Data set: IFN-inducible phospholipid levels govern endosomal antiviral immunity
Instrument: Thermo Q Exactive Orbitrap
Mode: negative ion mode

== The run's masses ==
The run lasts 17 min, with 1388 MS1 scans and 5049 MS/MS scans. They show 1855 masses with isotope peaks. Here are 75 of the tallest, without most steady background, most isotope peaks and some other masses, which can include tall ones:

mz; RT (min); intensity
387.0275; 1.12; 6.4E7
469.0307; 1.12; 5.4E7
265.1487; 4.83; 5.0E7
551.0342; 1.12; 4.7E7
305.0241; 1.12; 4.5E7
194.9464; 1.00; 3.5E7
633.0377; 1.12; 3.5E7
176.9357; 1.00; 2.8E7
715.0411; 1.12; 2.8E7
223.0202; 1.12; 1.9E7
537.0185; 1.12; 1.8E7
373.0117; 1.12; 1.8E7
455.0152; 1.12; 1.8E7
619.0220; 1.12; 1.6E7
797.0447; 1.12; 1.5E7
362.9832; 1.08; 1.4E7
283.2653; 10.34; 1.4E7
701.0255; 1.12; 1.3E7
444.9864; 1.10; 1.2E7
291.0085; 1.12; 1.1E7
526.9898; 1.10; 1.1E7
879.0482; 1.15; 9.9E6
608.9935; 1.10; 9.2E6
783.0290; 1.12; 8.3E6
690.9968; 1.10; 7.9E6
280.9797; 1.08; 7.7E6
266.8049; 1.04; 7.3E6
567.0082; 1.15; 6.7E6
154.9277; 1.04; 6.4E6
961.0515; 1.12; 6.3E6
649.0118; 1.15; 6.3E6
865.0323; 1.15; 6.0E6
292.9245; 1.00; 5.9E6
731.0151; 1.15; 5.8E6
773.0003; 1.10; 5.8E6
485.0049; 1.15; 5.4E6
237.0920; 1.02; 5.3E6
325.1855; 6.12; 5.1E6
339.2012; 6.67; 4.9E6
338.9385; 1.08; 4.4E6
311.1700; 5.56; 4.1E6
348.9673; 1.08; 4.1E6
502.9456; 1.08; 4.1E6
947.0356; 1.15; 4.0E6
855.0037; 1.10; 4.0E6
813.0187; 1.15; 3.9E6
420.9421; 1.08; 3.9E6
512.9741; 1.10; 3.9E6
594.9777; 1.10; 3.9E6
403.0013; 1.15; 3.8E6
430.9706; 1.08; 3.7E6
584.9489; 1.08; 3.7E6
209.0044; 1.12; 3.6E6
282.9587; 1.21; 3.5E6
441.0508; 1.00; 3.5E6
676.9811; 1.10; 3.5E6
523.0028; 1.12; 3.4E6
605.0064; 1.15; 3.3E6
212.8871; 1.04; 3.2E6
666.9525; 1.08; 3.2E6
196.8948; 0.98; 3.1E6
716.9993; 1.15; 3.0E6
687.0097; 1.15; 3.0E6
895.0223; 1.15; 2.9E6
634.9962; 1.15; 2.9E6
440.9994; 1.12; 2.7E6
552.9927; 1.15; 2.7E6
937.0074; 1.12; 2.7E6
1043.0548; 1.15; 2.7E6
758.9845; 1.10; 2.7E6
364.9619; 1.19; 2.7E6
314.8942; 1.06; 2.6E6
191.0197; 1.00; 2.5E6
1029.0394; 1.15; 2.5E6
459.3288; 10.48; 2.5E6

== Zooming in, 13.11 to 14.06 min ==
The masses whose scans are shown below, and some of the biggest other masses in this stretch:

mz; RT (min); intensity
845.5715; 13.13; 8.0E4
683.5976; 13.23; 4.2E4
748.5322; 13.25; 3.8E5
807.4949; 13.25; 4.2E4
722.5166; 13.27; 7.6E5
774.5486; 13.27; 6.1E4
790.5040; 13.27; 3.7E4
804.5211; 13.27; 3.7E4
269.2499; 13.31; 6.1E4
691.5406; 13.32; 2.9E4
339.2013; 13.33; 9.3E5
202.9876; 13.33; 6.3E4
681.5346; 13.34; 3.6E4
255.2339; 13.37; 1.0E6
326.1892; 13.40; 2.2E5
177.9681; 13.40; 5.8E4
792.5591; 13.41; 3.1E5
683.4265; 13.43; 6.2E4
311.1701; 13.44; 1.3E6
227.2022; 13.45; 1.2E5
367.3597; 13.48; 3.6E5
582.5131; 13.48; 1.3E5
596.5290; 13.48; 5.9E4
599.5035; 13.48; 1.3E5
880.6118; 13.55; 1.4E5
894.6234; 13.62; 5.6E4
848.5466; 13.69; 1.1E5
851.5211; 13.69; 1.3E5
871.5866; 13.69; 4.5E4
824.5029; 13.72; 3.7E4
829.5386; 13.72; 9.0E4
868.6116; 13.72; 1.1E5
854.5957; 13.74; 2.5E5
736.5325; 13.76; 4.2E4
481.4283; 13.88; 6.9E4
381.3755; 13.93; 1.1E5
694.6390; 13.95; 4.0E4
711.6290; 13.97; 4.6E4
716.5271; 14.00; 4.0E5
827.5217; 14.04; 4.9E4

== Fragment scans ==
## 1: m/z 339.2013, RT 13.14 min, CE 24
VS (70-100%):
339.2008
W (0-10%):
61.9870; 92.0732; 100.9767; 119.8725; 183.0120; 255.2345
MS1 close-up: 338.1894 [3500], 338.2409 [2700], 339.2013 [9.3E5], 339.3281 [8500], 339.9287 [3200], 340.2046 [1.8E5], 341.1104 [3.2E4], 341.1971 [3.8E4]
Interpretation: Tentative composition C19H31O3S-. This scan alone may not settle the call.

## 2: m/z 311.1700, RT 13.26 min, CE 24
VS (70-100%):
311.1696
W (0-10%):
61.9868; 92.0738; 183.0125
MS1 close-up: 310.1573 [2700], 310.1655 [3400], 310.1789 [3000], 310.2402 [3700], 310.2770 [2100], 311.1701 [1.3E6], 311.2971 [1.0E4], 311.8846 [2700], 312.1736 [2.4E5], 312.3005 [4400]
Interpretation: Tentative composition C17H27O3S-.
Fragment ions:
  183.0125 C8H7O3S-
  311.1696 precursor

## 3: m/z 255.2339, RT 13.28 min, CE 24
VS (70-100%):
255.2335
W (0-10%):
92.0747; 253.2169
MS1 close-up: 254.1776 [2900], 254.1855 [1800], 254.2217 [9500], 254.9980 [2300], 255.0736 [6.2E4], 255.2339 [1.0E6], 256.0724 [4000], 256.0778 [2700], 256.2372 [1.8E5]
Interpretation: Tentative composition C16H31O2-. Possibly formed in the source.

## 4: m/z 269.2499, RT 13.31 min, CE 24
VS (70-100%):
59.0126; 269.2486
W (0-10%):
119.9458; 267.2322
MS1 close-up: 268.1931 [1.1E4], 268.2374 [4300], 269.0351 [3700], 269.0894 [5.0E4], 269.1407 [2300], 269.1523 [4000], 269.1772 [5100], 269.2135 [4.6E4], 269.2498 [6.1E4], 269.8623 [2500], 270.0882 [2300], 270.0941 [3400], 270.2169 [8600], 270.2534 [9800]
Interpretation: Likely formula C17H34O2 ([M-H]-, ion C17H33O2-). The spectrum may be mixed.

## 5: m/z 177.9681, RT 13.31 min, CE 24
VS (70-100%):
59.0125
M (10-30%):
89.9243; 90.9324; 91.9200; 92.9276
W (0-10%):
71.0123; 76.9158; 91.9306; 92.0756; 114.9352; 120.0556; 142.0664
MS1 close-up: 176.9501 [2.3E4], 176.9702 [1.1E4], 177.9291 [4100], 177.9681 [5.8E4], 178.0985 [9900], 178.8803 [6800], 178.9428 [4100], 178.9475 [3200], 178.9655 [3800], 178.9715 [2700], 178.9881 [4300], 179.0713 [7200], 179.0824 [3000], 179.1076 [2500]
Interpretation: Likely inorganic or metal-containing ion.

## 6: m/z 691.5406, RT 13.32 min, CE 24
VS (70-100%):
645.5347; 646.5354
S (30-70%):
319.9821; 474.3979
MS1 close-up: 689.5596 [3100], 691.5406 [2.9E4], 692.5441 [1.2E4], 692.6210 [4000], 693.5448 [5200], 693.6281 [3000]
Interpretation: Likely inorganic or metal-containing ion.

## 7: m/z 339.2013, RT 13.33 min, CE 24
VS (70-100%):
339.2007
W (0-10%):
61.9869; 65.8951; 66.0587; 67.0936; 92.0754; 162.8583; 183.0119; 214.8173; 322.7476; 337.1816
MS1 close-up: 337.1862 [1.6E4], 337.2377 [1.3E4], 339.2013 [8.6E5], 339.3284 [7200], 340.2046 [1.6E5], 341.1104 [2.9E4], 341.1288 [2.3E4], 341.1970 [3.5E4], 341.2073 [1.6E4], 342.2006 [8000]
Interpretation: Tentative composition C19H31O3S-. This scan alone may not settle the call.

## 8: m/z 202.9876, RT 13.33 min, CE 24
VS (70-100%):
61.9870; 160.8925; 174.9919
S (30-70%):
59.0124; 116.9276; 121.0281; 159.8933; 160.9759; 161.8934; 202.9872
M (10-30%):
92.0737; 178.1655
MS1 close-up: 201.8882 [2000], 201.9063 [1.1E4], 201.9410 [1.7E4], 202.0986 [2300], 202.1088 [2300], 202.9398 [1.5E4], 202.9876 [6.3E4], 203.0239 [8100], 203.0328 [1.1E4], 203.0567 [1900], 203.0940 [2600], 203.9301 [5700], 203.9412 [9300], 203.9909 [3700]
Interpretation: Likely inorganic or metal-containing ion. This scan alone may not settle the call.

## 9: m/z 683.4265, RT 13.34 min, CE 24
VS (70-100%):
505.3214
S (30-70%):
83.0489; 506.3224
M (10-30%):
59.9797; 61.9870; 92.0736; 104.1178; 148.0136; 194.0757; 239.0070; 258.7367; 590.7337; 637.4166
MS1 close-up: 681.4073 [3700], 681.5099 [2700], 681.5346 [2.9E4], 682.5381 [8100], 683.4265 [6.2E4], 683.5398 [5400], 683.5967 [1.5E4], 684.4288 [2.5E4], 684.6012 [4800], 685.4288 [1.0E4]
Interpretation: Level 4: C36H53F2N8O3-.
Fragment ions:
  637.4166 C35H51F2N8O- loss of CH2O2

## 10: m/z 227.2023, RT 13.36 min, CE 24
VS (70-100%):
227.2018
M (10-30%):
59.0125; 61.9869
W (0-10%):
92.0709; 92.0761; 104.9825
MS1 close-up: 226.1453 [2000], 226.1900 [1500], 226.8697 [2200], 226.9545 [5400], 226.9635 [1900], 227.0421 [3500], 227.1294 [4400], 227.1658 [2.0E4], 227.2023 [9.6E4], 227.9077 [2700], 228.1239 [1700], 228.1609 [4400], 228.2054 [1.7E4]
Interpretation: Tentative composition C14H27O2-. Possibly formed in the source.

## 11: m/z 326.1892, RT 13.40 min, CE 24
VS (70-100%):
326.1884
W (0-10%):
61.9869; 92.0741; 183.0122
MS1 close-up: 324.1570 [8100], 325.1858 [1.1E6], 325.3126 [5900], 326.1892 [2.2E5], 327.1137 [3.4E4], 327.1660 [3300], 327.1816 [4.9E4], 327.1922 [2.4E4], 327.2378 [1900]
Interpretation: The ion is C18H29O3S-. What was isolated is the M+1 isotope of that ion.

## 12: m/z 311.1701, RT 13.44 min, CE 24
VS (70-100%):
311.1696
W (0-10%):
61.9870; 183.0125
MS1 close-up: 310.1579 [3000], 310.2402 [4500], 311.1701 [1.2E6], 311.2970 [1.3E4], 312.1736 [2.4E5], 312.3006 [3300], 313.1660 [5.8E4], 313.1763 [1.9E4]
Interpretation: Tentative composition C17H27O3S-. This scan alone may not settle the call.
Fragment ions:
  183.0125 C8H7O3S-
  311.1696 precursor

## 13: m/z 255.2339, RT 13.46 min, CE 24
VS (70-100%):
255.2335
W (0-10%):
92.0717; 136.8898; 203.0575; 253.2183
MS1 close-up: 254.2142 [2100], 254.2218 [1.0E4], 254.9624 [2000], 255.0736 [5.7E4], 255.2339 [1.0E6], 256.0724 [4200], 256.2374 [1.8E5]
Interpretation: Tentative composition C16H31O2-. Possibly formed in the source.

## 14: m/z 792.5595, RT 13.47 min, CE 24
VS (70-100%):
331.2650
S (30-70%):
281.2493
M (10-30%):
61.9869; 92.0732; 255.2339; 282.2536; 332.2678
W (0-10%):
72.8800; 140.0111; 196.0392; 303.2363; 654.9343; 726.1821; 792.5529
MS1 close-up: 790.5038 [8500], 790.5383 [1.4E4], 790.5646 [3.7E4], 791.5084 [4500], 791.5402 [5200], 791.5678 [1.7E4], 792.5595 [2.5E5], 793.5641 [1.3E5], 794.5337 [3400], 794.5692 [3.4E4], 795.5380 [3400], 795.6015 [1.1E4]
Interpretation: [M-H]- of PE 18:1_22:4, C45H80NO8P (rule-based lipid annotation).
Fragment ions:
  140.0111 C2H7NO4P-
  255.2339 C16H31O2-
  281.2493 C18H33O2-
  331.2650 C22H35O2-
  792.5529 precursor

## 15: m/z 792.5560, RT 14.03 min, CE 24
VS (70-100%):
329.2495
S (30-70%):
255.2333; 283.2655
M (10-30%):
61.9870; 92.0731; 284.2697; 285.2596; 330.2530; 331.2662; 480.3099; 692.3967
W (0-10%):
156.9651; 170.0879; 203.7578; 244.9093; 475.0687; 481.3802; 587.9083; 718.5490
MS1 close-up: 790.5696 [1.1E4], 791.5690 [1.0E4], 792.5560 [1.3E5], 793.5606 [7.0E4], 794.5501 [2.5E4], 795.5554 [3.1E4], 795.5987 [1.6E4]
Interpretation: The ion is C45H79NO8P-.
Fragment ions:
  255.2333 C16H31O2-
  285.2596 C21H33-
  329.2495 C22H33O2-
  480.3099 C23H47NO7P-

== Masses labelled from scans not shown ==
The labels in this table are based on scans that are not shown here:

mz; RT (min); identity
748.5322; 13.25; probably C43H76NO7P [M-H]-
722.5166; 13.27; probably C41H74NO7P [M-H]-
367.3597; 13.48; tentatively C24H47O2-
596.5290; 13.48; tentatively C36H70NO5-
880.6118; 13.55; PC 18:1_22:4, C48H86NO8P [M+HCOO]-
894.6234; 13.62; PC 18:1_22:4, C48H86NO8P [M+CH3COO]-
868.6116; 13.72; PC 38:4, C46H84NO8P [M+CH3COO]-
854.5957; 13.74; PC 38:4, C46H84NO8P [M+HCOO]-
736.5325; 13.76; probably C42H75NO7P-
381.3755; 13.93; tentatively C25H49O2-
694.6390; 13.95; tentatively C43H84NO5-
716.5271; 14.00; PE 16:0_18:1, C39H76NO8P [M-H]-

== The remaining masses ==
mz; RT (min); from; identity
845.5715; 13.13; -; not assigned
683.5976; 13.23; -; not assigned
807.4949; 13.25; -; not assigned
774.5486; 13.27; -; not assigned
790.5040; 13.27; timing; probably [M-H+HCOONa]- of the molecule that gives 722.5166 (C41H74NO7P)
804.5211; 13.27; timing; probably [M-H+CH3COONa]- of the molecule that gives 722.5166 (C41H74NO7P)
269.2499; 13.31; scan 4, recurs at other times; probably C17H34O2 [M-H]- (the spectrum may be mixed) (perhaps background, or a peak's tail)
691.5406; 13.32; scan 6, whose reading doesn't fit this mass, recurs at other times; not assigned (perhaps background, or a peak's tail)
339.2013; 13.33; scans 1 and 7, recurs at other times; tentatively C19H31O3S- (perhaps background, or a peak's tail)
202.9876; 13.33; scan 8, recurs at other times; probably an inorganic or metal-containing ion (perhaps background, or a peak's tail)
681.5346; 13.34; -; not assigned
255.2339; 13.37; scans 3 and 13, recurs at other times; tentatively C16H31O2- (perhaps background, or a peak's tail)
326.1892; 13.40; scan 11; perhaps an isotope peak of C18H29O3S-
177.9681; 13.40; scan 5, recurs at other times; probably an inorganic or metal-containing ion (perhaps background, or a peak's tail)
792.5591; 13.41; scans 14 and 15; PE 18:1_22:4, C45H80NO8P [M-H]-
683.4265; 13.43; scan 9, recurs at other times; C36H53F2N8O3- (perhaps background, or a peak's tail)
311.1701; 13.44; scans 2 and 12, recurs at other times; tentatively C17H27O3S- (perhaps background, or a peak's tail)
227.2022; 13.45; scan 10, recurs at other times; tentatively C14H27O2- (perhaps background, or a peak's tail)
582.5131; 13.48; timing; probably [M+HCOO]- of the molecule that gives 596.5290 (tentatively C34H67NO3)
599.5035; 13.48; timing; probably [M+NO3]- of the molecule that gives 596.5290 (tentatively C34H67NO3)
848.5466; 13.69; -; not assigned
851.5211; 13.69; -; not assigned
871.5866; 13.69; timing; probably [M+NO3]- of the molecule that gives 854.5957 (PC 38:4)
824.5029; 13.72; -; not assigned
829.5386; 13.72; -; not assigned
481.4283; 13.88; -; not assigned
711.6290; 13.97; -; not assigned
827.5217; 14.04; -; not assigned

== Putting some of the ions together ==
- At 13.27 min, 3 masses probably come from one molecule, C41H74NO7P: 722.5166 [M-H]-, 790.5040 [M-H+HCOONa]- and 804.5211 [M-H+CH3COONa]-.
- At 13.48 min, 3 masses probably come from one molecule, C34H67NO3: 596.5290 [M+CH3COO]-, 582.5131 [M+HCOO]- and 599.5035 [M+NO3]-.
- At 13.74 min, 2 masses probably come from one molecule, PC 38:4 (C46H84NO8P): 854.5957 [M+HCOO]- and 871.5866 [M+NO3]-.